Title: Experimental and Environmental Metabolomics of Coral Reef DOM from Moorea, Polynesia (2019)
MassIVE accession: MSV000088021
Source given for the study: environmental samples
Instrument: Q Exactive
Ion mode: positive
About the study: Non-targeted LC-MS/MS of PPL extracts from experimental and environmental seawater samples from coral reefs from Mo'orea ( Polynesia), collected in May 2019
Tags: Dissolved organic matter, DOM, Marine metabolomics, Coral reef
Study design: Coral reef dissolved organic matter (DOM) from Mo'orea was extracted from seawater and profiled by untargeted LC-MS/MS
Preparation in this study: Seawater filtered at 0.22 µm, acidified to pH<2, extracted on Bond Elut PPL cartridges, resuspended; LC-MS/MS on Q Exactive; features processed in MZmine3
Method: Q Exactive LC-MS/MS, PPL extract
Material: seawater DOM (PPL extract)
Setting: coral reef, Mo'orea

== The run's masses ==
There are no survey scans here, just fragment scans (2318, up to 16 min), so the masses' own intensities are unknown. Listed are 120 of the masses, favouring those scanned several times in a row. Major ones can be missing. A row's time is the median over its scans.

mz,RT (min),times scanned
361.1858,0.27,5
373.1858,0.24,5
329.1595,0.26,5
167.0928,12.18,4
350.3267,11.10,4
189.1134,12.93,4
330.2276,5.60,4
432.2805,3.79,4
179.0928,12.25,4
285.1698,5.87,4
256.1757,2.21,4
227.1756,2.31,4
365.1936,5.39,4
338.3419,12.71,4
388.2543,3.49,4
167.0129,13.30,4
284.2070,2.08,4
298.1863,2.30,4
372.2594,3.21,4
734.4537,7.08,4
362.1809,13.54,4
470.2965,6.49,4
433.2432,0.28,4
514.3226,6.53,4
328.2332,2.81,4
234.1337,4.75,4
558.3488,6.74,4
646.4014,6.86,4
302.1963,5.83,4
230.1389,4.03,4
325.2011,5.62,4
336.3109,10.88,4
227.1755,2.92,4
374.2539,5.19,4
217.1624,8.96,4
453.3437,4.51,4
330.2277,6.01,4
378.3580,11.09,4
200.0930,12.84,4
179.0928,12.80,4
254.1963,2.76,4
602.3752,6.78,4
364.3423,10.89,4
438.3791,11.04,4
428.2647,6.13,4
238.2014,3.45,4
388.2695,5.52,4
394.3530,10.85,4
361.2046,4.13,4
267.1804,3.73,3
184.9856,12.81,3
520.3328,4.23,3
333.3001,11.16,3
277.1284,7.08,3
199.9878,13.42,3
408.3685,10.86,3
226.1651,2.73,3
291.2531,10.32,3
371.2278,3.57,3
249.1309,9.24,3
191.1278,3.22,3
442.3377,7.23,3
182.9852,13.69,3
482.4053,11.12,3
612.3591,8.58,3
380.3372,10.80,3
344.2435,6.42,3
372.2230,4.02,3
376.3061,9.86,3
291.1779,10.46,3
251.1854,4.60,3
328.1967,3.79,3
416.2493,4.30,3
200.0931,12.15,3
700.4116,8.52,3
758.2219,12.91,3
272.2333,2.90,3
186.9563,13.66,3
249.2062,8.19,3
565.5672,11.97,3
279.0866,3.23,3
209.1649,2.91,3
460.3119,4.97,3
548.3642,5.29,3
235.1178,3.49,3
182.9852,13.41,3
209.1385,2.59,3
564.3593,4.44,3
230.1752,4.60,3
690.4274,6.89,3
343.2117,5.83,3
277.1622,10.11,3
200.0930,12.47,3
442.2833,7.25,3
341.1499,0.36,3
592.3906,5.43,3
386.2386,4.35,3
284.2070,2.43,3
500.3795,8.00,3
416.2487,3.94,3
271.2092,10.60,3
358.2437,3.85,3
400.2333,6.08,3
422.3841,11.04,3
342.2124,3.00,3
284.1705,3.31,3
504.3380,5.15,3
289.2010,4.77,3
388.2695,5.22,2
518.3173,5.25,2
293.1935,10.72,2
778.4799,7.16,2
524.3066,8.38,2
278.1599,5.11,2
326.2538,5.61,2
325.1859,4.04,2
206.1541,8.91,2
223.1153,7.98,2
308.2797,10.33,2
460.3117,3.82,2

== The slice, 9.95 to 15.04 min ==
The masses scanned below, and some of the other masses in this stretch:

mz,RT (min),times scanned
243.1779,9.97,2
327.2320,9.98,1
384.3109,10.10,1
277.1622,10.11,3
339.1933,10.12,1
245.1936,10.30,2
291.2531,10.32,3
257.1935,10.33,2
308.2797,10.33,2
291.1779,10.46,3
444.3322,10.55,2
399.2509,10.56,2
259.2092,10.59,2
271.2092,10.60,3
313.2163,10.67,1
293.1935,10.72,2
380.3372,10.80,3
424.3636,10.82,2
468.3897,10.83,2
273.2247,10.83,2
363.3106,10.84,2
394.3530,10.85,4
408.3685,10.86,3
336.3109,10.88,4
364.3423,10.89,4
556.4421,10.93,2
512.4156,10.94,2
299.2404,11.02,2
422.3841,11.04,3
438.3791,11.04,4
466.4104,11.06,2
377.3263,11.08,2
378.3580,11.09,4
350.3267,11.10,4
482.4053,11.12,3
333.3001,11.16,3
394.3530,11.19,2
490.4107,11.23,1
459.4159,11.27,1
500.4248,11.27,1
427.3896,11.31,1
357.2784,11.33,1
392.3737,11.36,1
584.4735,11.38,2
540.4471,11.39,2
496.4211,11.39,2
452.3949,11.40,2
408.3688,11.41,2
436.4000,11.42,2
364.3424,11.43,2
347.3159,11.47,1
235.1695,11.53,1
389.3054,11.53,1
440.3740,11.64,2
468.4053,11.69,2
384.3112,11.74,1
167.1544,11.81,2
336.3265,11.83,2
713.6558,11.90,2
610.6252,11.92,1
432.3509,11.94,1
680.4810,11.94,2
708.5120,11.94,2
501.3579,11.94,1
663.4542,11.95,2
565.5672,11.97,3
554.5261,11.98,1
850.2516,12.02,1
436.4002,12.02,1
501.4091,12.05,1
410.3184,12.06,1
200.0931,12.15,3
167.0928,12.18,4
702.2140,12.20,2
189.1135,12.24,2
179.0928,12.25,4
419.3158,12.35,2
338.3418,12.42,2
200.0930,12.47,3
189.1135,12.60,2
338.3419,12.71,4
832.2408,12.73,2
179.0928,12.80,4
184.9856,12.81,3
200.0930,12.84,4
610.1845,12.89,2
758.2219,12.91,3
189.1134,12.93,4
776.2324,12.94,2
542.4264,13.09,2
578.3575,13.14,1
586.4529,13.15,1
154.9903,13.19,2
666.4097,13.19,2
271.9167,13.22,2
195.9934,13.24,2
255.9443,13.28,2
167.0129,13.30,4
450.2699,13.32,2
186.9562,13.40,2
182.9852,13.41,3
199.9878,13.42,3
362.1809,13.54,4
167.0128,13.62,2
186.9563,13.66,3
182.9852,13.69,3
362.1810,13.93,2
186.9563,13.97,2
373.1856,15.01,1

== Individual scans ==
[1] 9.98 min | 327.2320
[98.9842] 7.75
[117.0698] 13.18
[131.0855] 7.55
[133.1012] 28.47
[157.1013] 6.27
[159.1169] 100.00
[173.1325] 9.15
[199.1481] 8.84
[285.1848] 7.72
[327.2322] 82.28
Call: Likely formula C22H30O2 ([M+H]+, ion C22H31O2+). Class: Prenol lipids.
Peak assignments: 117.0698 C9H9+; 131.0855 C10H11+; 133.1012 C10H13+; 157.1013 C12H13+; 159.1169 C12H15+; 173.1325 C13H17+; 199.1481 C15H19+; 285.1848 C19H25O2+; 327.2322 precursor
Structure candidates for C22H30O2 [M+H]+, most likely first: CC(C)c1ccc2c(c1)CCC1C(C)(C=CC(=O)O)CCCC21C, p=32%; C=Cc1cc2c(cc1C(C)C)CCC1C(C)(C(=O)O)CCCC21C, p=17%; something else, p=51%

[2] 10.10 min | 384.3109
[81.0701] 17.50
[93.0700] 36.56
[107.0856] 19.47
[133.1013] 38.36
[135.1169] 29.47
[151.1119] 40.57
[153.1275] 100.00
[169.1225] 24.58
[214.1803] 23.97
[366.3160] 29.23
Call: Composition C22H42NO4+; not identified further.
Peak assignments: 81.0701 C6H9+; 93.0700 C7H9+; 107.0856 C8H11+; 133.1013 C10H13+; 135.1169 C10H15+; 151.1119 C10H15O+; 153.1275 C10H17O+; 169.1225 C10H17O2+; 214.1803 C12H24NO2+

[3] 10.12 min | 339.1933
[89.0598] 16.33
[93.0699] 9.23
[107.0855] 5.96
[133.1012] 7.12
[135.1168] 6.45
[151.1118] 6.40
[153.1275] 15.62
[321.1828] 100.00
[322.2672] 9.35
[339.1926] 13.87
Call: Composition C20H28NaO3+; not identified further. Another ion of the same compound would help confirm this.
Peak assignments: 93.0699 C7H9+; 107.0855 C8H11+; 133.1012 C10H13+; 135.1168 C10H15+; 151.1118 C10H15O+; 153.1275 C10H17O+; 321.1828 C20H26NaO2+; 339.1926 precursor

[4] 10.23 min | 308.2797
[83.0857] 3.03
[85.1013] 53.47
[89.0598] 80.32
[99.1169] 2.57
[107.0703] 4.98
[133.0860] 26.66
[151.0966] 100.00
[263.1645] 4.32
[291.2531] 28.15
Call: Tentatively 2-[2-(2-decoxyethoxy)ethoxy]ethanol, CCCCCCCCCCOCCOCCOCCO or a related isomer (C16H34O4, [M+NH4]+). Class: Organooxygen compounds.
Peak assignments: 85.1013 C6H13+; 107.0703 C4H11O3+; 151.0966 C6H15O4+; 291.2531 C16H35O4+

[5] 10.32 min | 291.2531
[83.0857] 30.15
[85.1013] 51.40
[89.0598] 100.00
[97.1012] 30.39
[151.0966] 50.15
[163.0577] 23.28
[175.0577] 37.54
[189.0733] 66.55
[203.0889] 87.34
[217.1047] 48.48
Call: Elutes with scan 4, and together they fit one molecule, C16H34O4, as [M+NH4]+ there and [M+H]+ here. Tentatively 2-[2-(2-decoxyethoxy)ethoxy]ethanol, CCCCCCCCCCOCCOCCOCCO or a related isomer (C16H34O4, [M+H]+).

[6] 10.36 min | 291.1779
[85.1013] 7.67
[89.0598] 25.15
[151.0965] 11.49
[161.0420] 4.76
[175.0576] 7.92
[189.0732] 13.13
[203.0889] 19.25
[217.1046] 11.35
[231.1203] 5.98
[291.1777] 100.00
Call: Tentative composition C18H27OS+. This scan alone may not settle the call.
Peak assignments: 85.1013 C6H13+; 161.0420 C10H9S+; 175.0576 C11H11S+; 189.0732 C12H13S+; 203.0889 C13H15S+; 217.1046 C14H17S+; 231.1203 C15H19S+; 291.1777 precursor

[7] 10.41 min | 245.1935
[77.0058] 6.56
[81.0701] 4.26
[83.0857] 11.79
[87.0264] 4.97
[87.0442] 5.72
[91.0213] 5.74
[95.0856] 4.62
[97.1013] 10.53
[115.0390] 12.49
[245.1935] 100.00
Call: Likely formula C14H28OS ([M+H]+, ion C14H29OS+). This scan alone may not settle the call.
Peak assignments: 77.0058 C2H5OS+; 81.0701 C6H9+; 83.0857 C6H11+; 87.0264 C4H7S+; 91.0213 C3H7OS+; 95.0856 C7H11+; 97.1013 C7H13+; 245.1935 precursor

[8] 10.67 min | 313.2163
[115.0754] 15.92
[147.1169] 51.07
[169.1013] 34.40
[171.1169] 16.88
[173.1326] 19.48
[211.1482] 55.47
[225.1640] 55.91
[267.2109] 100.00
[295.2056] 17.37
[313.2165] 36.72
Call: Composition C21H29O2+; not identified further. Class: Prenol lipids.
Peak assignments: 115.0754 C6H11O2+; 147.1169 C11H15+; 169.1013 C13H13+; 171.1169 C13H15+; 173.1326 C13H17+; 211.1482 C16H19+; 225.1640 C17H21+; 267.2109 C20H27+; 295.2056 C21H27O+; 313.2165 precursor

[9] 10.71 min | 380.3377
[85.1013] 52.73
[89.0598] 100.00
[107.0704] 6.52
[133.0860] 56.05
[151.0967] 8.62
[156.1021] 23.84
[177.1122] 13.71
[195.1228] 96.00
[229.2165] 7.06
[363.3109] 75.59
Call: Composition C20H46NO5+; not identified further. Class: Organooxygen compounds.
Peak assignments: 85.1013 C6H13+; 107.0704 C4H11O3+; 151.0967 C6H15O4+; 156.1021 C8H14NO2+; 195.1228 C8H19O5+; 363.3109 C20H43O5+

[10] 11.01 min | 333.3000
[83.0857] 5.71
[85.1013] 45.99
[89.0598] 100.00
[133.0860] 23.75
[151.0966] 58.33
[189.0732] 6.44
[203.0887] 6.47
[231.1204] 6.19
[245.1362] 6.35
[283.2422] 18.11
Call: Tentatively 2-[2-(2-tridecoxyethoxy)ethoxy]ethanol, CCCCCCCCCCCCCOCCOCCOCCO or a related isomer (C19H40O4, [M+H]+). Class: Organooxygen compounds.
Peak assignments: 83.0857 C6H11+; 85.1013 C6H13+; 151.0966 C6H15O4+
Structure candidates for C19H40O4 [M+H]+, most likely first: 2-[2-(2-tridecoxyethoxy)ethoxy]ethanol, CCCCCCCCCCCCCOCCOCCOCCO, p=18%; something else, p=82%

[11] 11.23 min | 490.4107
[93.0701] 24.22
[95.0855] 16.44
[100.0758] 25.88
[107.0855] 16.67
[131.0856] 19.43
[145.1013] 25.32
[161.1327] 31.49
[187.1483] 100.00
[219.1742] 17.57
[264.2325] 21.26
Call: Tentative composition C27H56NO6+. Another ion of the same compound would help confirm this.
Peak assignments: 93.0701 C7H9+; 95.0855 C7H11+; 100.0758 C5H10NO+; 107.0855 C8H11+; 131.0856 C10H11+; 145.1013 C11H13+; 161.1327 C12H17+; 187.1483 C14H19+; 219.1742 C15H23O+; 264.2325 C17H30NO+

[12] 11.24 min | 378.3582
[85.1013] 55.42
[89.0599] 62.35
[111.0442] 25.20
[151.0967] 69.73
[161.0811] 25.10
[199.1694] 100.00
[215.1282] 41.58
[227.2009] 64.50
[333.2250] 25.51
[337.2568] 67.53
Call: Likely formula C21H44O4 ([M+NH4]+, ion C21H48NO4+). This scan alone may not settle the call.
Peak assignments: 85.1013 C6H13+; 151.0967 C6H15O4+; 199.1694 C12H23O2+
Structure candidates for C21H44O4 [M+NH4]+, most likely first: 2-[2-(2-pentadecoxyethoxy)ethoxy]ethanol, CCCCCCCCCCCCCCCOCCOCCOCCO, p=43%; something else, p=57%

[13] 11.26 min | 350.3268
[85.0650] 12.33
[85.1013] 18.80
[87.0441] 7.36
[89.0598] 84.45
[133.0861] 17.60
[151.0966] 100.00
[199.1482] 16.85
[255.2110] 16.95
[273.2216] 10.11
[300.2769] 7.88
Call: This mass peaks at the same time as that of scan 10, and together they fit one molecule, C19H40O4, as [M+H]+ there and [M+NH4]+ here. Tentatively 2-[2-(2-tridecoxyethoxy)ethoxy]ethanol, CCCCCCCCCCCCCOCCOCCOCCO or a related isomer (C19H40O4, [M+NH4]+). Class: Organooxygen compounds.
Peak assignments: 85.0650 C5H9O+; 85.1013 C6H13+; 87.0441 C4H7O2+; 151.0966 C6H15O4+

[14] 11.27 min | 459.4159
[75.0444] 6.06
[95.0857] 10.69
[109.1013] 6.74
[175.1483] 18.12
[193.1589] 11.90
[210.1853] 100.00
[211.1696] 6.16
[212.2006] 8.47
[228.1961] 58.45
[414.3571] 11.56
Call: Precursor loses C2H7N to 414.3571. Small ions: 109.1013 C8H13+, 95.0857 C7H11+, 75.0444 C3H7O2+. Formula candidates: C26H55N2O4+, score 0.39. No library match.

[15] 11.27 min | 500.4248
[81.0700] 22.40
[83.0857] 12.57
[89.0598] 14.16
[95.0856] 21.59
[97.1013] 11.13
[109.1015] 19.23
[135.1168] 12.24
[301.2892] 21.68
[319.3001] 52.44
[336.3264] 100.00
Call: Small ions: 135.1168 C10H15+, 109.1015 C8H13+, 97.1013 C7H13+, 95.0856 C7H11+, 89.0598 C4H9O2+, 83.0857 C6H11+, 81.0700 C6H9+. Formula: undetermined. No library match.

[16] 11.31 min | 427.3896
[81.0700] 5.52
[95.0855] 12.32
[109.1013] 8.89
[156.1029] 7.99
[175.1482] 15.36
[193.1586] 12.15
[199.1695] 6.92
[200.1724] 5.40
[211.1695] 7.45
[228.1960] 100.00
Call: Tentative composition C25H51N2O3+. Another ion of the same compound would help confirm this.
Peak assignments: 81.0700 C6H9+; 95.0855 C7H11+; 109.1013 C8H13+; 156.1029 C8H14NO2+; 175.1482 C13H19+; 193.1586 C13H21O+; 199.1695 C12H23O2+; 211.1695 C13H23O2+; 228.1960 C13H26NO2+

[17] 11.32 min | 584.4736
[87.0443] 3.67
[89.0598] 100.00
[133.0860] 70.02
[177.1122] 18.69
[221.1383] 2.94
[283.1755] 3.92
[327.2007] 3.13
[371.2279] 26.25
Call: Tentatively CCCCCCCCCCCCCCOCCOCCOCCOCCOCCOCCOCCOCCO or a related isomer (C30H62O9, [M+NH4]+). Class: Organooxygen compounds.
Peak assignments: 89.0598 C4H9O2+; 133.0860 C6H13O3+; 177.1122 C8H17O4+; 371.2279 C16H35O9+

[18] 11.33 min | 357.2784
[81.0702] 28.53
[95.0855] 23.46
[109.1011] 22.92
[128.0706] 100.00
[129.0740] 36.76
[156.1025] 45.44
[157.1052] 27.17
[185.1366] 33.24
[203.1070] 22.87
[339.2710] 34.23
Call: Small ions: 156.1025 C8H14NO2+, 128.0706 C6H10NO2+, 109.1011 C8H13+, 95.0855 C7H11+, 81.0702 C6H9+. Formula: undetermined. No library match.

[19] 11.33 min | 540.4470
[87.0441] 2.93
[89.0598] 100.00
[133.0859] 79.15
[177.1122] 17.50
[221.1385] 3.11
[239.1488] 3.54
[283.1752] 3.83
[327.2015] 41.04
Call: Tentatively CCCCCCCCCCCCCCOCCOCCOCCOCCOCCOCCOCCO or a related isomer (C28H58O8, [M+NH4]+). Class: Organooxygen compounds.
Peak assignments: 327.2015 C14H31O8+

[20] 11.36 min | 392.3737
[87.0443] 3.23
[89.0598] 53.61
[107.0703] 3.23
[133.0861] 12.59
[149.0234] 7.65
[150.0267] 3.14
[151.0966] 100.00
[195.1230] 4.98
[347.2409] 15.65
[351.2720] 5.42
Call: Likely formula C22H46O4 ([M+NH4]+, ion C22H50NO4+).
Peak assignments: 151.0966 C6H15O4+
Structure candidates for C22H46O4 [M+NH4]+, most likely first: 2-[2-(2-hexadecoxyethoxy)ethoxy]ethanol, CCCCCCCCCCCCCCCCOCCOCCOCCO, p=55%; something else, p=45%

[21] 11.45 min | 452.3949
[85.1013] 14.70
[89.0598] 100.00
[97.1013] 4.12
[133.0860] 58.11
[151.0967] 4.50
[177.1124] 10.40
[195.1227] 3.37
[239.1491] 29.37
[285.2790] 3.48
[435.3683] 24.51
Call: [M+NH4]+ of C24H50O6; probably CCCCCCCCCCCCCCOCCOCCOCCOCCOCCO or a near isomer. Class: Organooxygen compounds.
Peak assignments: 85.1013 C6H13+; 97.1013 C7H13+; 151.0967 C6H15O4+; 239.1491 C10H23O6+; 435.3683 C24H51O6+

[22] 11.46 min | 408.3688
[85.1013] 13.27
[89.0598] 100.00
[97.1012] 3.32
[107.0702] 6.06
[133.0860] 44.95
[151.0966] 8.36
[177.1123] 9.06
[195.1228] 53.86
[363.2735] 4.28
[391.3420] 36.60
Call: Tentatively 2-[2-[2-(2-tetradecoxyethoxy)ethoxy]ethoxy]ethanol, CCCCCCCCCCCCCCOCCOCCOCCOCCO or a related isomer (C22H46O5, [M+NH4]+). Class: Organooxygen compounds.
Peak assignments: 85.1013 C6H13+; 107.0702 C4H11O3+; 151.0966 C6H15O4+; 195.1228 C8H19O5+; 391.3420 C22H47O5+

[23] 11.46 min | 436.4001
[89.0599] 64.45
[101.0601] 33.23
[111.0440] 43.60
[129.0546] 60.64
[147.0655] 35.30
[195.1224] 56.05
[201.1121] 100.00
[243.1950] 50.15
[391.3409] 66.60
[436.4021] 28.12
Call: Tentative composition C24H54NO5+.
Peak assignments: 101.0601 C5H9O2+; 111.0440 C6H7O2+; 129.0546 C6H9O3+; 147.0655 C6H11O4+; 195.1224 C8H19O5+; 391.3409 C22H47O5+; 436.4021 precursor

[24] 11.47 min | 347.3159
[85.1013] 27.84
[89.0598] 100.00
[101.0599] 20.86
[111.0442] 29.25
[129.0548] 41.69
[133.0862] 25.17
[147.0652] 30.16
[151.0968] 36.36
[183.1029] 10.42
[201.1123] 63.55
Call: Tentative composition C20H43O4+.
Peak assignments: 85.1013 C6H13+; 101.0599 C5H9O2+; 151.0968 C6H15O4+
Structure candidates for C20H42O4 [M+H]+, most likely first: 2-[2-(2-tetradecoxyethoxy)ethoxy]ethanol, CCCCCCCCCCCCCCOCCOCCOCCO, p=27%; something else, p=73%

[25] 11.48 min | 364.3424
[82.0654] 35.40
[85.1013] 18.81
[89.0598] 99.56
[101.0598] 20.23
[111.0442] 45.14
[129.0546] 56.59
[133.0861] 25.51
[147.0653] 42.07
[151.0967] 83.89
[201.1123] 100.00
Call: Tentative composition C20H46NO4+.
Peak assignments: 85.1013 C6H13+; 101.0598 C5H9O2+; 151.0967 C6H15O4+

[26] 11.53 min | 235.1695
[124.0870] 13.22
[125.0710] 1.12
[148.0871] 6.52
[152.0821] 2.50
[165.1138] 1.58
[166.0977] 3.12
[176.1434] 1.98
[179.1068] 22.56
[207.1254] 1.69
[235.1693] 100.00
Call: Likely formula C15H22O2 ([M+H]+, ion C15H23O2+).

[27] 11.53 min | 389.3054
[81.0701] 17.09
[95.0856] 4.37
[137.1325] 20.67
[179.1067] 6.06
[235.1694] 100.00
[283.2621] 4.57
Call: Composition C25H41O3+; not identified further.
Peak assignments: 81.0701 C6H9+; 95.0856 C7H11+; 137.1325 C10H17+; 179.1067 C11H15O2+; 235.1694 C15H23O2+

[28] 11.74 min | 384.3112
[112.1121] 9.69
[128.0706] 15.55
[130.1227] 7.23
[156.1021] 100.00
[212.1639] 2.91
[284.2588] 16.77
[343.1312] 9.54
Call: Composition C22H42NO4+; not identified further.
Peak assignments: 112.1121 C7H14N+; 128.0706 C6H10NO2+; 130.1227 C7H16NO+; 156.1021 C8H14NO2+; 284.2588 C17H34NO2+

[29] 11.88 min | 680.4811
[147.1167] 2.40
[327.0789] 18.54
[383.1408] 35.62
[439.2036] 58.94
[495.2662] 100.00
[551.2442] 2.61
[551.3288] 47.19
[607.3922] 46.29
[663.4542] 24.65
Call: [M+NH4]+ of C42H63O4P, probably Tris(2,4-di-tert-butylphenyl)phosphate, CC(C)(C)c1ccc(OP(=O)(Oc2ccc(C(C)(C)C)cc2C(C)(C)C)Oc2ccc(C(C)(C)C)cc2C(C)(C)C)c(C(C)(C)C)c1. Class: Organic phosphoric acids and derivatives.
Peak assignments: 327.0789 C18H16O4P+; 383.1408 C22H24O4P+; 439.2036 C26H32O4P+; 495.2662 C30H40O4P+; 551.3288 C34H48O4P+; 607.3922 C38H56O4P+; 663.4542 C42H64O4P+
Structure candidates for C42H63O4P [M+NH4]+, most likely first: Tris(2,4-di-tert-butylphenyl)phosphate, CC(C)(C)c1ccc(OP(=O)(Oc2ccc(C(C)(C)C)cc2C(C)(C)C)Oc2ccc(C(C)(C)C)cc2C(C)(C)C)c(C(C)(C)C)c1, p=84%; something else, p=16%

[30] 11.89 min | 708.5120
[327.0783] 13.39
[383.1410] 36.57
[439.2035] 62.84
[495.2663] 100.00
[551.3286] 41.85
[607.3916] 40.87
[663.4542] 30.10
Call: Precursor loses C2H7N to 663.4542. Formula candidates: C44H71NO4P+, score 0.16. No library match.

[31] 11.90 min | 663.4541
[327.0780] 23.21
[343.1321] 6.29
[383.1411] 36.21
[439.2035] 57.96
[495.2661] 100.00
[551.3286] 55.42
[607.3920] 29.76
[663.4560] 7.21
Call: Elutes with scan 29, and the two masses fit one molecule, C42H63O4P, as [M+NH4]+ there and [M+H]+ here. Tris(2,4-di-tert-butylphenyl)phosphate, C42H63O4P, [M+H]+, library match (level 2). SMILES CC(C)(C)c1ccc(OP(=O)(Oc2ccc(C(C)(C)C)cc2C(C)(C)C)Oc2ccc(C(C)(C)C)cc2C(C)(C)C)c(C(C)(C)C)c1. Class: Organic acids and derivatives > Organic phosphoric acids and derivatives.
Peak assignments: 383.1411 C22H24O4P+; 439.2035 C26H32O4P+; 495.2661 C30H40O4P+; 551.3286 C34H48O4P+; 607.3920 C38H56O4P+; 663.4560 precursor

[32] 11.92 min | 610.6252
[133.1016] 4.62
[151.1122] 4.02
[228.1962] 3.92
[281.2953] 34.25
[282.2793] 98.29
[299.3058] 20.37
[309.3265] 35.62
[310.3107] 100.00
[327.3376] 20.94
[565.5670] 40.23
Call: Precursor loses C2H7N to 565.5670. Formula candidates: C38H80N3O2+, score 0.52. If C38H80N3O2+: fragment formulas: 565.5670 C36H73N2O2+, 327.3376 C20H43N2O+, 310.3107 C20H40NO+, 309.3265 C20H41N2+, 299.3058 C18H39N2O+, 282.2793 C18H36NO+, 281.2953 C18H37N2+, 151.1122 C10H15O+, 133.1016 C10H13+. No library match.

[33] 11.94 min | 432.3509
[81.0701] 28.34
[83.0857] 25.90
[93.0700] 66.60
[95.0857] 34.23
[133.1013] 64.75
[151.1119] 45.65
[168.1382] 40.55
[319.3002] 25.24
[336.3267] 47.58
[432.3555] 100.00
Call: Formula candidates: C24H50NO3S+, score 0.71. If right, neutral C24H49NO3S, [M+H]+. If C24H50NO3S+: fragment formulas: 336.3267 C22H42NO+, 319.3002 C22H39O+, 168.1382 C10H18NO+, 151.1119 C10H15O+, 133.1013 C10H13+, 95.0857 C7H11+, 93.0700 C7H9+, 83.0857 C6H11+, 81.0701 C6H9+. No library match.

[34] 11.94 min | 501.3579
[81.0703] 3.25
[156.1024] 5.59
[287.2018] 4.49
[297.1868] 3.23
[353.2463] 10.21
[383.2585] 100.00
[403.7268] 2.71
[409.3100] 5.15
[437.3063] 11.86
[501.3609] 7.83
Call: Composition C31H49O5+; not identified further.
Peak assignments: 383.2585 C25H35O3+; 409.3100 C28H41O2+; 437.3063 C29H41O3+; 501.3609 precursor

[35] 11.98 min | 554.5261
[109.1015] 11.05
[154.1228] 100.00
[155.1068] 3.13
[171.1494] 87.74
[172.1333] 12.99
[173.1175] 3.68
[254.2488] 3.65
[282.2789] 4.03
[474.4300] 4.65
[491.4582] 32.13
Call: Small ions: 172.1333 C9H18NO2+, 171.1494 C9H19N2O+, 154.1228 C9H16NO+, 109.1015 C8H13+. Formula candidates: C33H68N3O3+, score 0.21. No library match.

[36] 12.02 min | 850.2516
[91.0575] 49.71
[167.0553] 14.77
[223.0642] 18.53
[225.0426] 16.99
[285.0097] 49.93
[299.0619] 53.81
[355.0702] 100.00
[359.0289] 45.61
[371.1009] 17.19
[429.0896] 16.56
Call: Reads as siloxane background ion.

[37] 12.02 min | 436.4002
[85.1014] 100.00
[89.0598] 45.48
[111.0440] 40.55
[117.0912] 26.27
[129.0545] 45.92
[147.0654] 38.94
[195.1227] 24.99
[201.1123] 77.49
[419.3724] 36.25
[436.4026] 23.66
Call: Tentative composition C24H54NO5+.
Peak assignments: 85.1014 C6H13+; 111.0440 C6H7O2+; 117.0912 C6H13O2+; 129.0545 C6H9O3+; 147.0654 C6H11O4+; 195.1227 C8H19O5+; 419.3724 C24H51O5+; 436.4026 precursor

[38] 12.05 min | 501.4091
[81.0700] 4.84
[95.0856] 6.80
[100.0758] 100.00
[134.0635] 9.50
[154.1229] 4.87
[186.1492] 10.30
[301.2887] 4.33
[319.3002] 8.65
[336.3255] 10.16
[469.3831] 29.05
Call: Precursor loses CH4O to 469.3831. Small ions: 100.0758 C5H10NO+, 95.0856 C7H11+. Formula candidates: C28H57N2O3S+, score 0.50. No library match.

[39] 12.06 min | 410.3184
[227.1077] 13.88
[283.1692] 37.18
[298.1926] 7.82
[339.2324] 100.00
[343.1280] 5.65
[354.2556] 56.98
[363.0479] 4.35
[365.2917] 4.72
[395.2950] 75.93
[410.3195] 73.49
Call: Precursor loses C4H8 to 354.2556. Formula candidates: C24H45NO2P+, score 0.12. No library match.

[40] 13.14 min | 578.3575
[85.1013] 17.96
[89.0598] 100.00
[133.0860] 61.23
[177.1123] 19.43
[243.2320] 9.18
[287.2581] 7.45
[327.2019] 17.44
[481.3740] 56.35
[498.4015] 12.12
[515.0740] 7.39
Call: Likely formula C25H52O11S ([M+NH4]+, ion C25H56NO11S+). Class: Organic sulfuric acids and derivatives.
Peak assignments: 85.1013 C6H13+; 89.0598 C4H9O2+; 133.0860 C6H13O3+; 177.1123 C8H17O4+; 243.2320 C15H31O2+; 287.2581 C17H35O3+; 327.2019 C14H31O8+; 481.3740 C25H53O8+
Structure candidates for C25H52O11S [M+NH4]+, most likely first: CCCCCCCCCCCOCCOCCOCCOCCOCCOCCOCCOS(=O)(=O)O, p=50%; something else, p=50%

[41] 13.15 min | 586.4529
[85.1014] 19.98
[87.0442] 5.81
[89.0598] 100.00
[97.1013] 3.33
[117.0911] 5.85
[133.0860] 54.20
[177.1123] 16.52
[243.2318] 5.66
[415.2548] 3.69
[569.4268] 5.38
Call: Composition C29H64NO10+; not identified further. Class: Organooxygen compounds.
Peak assignments: 85.1014 C6H13+; 87.0442 C4H7O2+; 89.0598 C4H9O2+; 117.0911 C6H13O2+; 133.0860 C6H13O3+; 177.1123 C8H17O4+; 243.2318 C15H31O2+; 569.4268 C29H61O10+

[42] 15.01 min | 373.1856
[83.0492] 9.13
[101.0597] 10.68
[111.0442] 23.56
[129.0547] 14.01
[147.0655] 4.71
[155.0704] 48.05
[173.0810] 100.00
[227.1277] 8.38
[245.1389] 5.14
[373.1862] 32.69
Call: Likely formula C18H28O8 ([M+H]+, ion C18H29O8+).
Peak assignments: 83.0492 C5H7O+; 101.0597 C5H9O2+; 111.0442 C6H7O2+; 129.0547 C6H9O3+; 147.0655 C6H11O4+; 155.0704 C8H11O3+; 173.0810 C8H13O4+; 227.1277 C12H19O4+; 245.1389 C12H21O5+; 373.1862 precursor
Structure candidates for C18H28O8 [M+H]+, most likely first: O=C1CCCCC(=O)OCCOC(=O)CCCCC(=O)OCCCCO1 (in silico), p=12%; O=C1CCCCC(=O)OCCCCOC(=O)CCC(=O)OCCCCO1 (in silico), p=3%; something else, p=85%

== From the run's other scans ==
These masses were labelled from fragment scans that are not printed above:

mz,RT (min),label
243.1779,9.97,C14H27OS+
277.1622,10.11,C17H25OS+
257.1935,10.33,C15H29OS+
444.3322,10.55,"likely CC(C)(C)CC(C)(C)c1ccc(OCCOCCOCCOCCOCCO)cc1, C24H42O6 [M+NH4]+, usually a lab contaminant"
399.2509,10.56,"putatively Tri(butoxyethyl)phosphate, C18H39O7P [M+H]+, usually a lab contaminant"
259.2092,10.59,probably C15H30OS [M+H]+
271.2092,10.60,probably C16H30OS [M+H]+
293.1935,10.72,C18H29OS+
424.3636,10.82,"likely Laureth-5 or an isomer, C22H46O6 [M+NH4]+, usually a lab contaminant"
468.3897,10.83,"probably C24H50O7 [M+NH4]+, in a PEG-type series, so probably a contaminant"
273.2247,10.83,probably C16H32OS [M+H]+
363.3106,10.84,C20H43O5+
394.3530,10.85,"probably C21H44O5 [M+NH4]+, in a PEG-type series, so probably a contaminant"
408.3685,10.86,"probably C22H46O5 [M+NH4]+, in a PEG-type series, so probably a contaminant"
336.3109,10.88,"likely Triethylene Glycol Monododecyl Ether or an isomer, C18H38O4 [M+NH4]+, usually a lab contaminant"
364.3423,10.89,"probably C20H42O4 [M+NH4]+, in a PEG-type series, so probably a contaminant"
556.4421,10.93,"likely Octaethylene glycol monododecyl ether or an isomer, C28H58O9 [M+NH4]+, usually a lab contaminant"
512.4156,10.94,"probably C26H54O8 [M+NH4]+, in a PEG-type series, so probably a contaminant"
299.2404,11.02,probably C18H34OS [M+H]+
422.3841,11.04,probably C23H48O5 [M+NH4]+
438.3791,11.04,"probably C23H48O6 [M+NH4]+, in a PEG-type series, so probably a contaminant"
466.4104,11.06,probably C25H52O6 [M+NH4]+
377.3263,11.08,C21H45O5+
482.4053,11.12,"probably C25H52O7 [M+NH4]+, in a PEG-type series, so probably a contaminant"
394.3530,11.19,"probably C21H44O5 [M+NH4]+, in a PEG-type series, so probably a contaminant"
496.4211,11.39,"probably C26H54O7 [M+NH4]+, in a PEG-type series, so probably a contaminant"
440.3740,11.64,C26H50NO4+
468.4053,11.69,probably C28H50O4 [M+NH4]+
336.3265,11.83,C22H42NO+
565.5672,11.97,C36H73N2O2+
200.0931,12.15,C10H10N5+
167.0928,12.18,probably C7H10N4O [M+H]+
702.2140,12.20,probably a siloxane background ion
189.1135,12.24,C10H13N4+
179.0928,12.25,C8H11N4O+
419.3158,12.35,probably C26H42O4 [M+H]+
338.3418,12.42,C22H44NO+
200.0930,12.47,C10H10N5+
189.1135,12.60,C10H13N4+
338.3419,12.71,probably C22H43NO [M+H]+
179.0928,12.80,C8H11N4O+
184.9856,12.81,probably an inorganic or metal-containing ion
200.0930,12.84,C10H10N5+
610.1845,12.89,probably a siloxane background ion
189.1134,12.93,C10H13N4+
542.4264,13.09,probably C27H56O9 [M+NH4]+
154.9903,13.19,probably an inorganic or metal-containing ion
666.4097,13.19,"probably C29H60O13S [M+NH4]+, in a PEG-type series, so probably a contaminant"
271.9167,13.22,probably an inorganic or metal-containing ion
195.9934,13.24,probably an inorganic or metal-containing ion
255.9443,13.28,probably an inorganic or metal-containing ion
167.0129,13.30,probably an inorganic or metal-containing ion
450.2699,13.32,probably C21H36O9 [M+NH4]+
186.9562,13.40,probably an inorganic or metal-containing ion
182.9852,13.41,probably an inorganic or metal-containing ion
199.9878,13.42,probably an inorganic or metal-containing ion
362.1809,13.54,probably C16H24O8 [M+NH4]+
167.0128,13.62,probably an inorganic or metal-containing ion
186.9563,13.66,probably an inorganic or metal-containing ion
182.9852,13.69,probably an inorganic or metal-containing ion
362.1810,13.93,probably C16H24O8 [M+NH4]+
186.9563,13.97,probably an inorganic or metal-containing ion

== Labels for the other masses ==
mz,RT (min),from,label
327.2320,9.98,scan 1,probably C22H30O2 [M+H]+
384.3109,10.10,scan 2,C22H42NO4+
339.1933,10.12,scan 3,probably C20H28NaO3+
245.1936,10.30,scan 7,probably C14H28OS [M+H]+
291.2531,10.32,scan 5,"tentatively 2-[2-(2-decoxyethoxy)ethoxy]ethanol or an isomer, C16H34O4 [M+H]+, usually a lab contaminant"
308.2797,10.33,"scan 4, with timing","probably [M+NH4]+ of the molecule that gives 291.2531 (tentatively 2-[2-(2-decoxyethoxy)ethoxy]ethanol or an isomer), usually a lab contaminant"
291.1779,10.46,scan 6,tentatively C18H27OS+
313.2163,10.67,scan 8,C21H29O2+
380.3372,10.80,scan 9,"C20H46NO5+, in a PEG-type series, so probably a contaminant"
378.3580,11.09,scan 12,probably C21H44O4 [M+NH4]+
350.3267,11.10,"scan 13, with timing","probably [M+NH4]+ of the molecule that gives 333.3001 (tentatively 2-[2-(2-tridecoxyethoxy)ethoxy]ethanol or an isomer), usually a lab contaminant"
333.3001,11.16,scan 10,"tentatively 2-[2-(2-tridecoxyethoxy)ethoxy]ethanol or an isomer, C19H40O4 [M+H]+, usually a lab contaminant"
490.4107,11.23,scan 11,tentatively C27H56NO6+
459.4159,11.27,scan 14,unknown
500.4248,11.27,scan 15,unknown
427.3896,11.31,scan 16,tentatively C25H51N2O3+
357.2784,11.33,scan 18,unknown
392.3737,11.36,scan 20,probably C22H46O4 [M+NH4]+
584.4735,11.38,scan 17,"tentatively CCCCCCCCCCCCCCOCCOCCOCCOCCOCCOCCOCCOCCO or an isomer, C30H62O9 [M+NH4]+, usually a lab contaminant"
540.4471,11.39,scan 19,"tentatively CCCCCCCCCCCCCCOCCOCCOCCOCCOCCOCCOCCO or an isomer, C28H58O8 [M+NH4]+, usually a lab contaminant"
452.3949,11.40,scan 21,"likely CCCCCCCCCCCCCCOCCOCCOCCOCCOCCO or an isomer, C24H50O6 [M+NH4]+, usually a lab contaminant"
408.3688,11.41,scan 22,"tentatively 2-[2-[2-(2-tetradecoxyethoxy)ethoxy]ethoxy]ethanol or an isomer, C22H46O5 [M+NH4]+, usually a lab contaminant"
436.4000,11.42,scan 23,tentatively C24H54NO5+
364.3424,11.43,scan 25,"tentatively C20H46NO4+, in a PEG-type series, so probably a contaminant"
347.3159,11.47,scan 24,tentatively C20H43O4+
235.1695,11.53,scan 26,probably C15H22O2 [M+H]+
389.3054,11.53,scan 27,C25H41O3+
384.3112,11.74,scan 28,C22H42NO4+
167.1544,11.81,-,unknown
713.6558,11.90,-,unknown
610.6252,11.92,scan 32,unknown
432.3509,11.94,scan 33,unknown
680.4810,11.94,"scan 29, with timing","probably [M+NH4]+ of the molecule that gives 663.4542 (putatively Tris(2,4-di-tert-butylphenyl)phosphate), usually a lab contaminant"
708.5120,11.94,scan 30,unknown
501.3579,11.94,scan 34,C31H49O5+
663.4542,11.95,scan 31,"putatively Tris(2,4-di-tert-butylphenyl)phosphate, C42H63O4P [M+H]+, usually a lab contaminant"
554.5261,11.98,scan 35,unknown
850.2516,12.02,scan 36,probably a siloxane background ion
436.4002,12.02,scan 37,tentatively C24H54NO5+
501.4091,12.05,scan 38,unknown
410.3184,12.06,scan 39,unknown
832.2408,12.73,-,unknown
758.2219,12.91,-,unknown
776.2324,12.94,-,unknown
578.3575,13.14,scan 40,"probably C25H52O11S [M+NH4]+, in a PEG-type series, so probably a contaminant"
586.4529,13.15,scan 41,C29H64NO10+
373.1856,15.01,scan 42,probably C18H28O8 [M+H]+

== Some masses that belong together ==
- At 10.32 min, 2 masses probably come from one molecule, tentatively 2-[2-(2-decoxyethoxy)ethoxy]ethanol or an isomer (C16H34O4), usually a lab contaminant: 291.2531 [M+H]+ and 308.2797 [M+NH4]+.
- At 11.16 min, 2 masses probably come from one molecule, tentatively 2-[2-(2-tridecoxyethoxy)ethoxy]ethanol or an isomer (C19H40O4), usually a lab contaminant: 333.3001 [M+H]+ and 350.3267 [M+NH4]+.
- At 11.95 min, 2 masses probably come from one molecule, putatively Tris(2,4-di-tert-butylphenyl)phosphate (C42H63O4P), usually a lab contaminant: 663.4542 [M+H]+ and 680.4810 [M+NH4]+.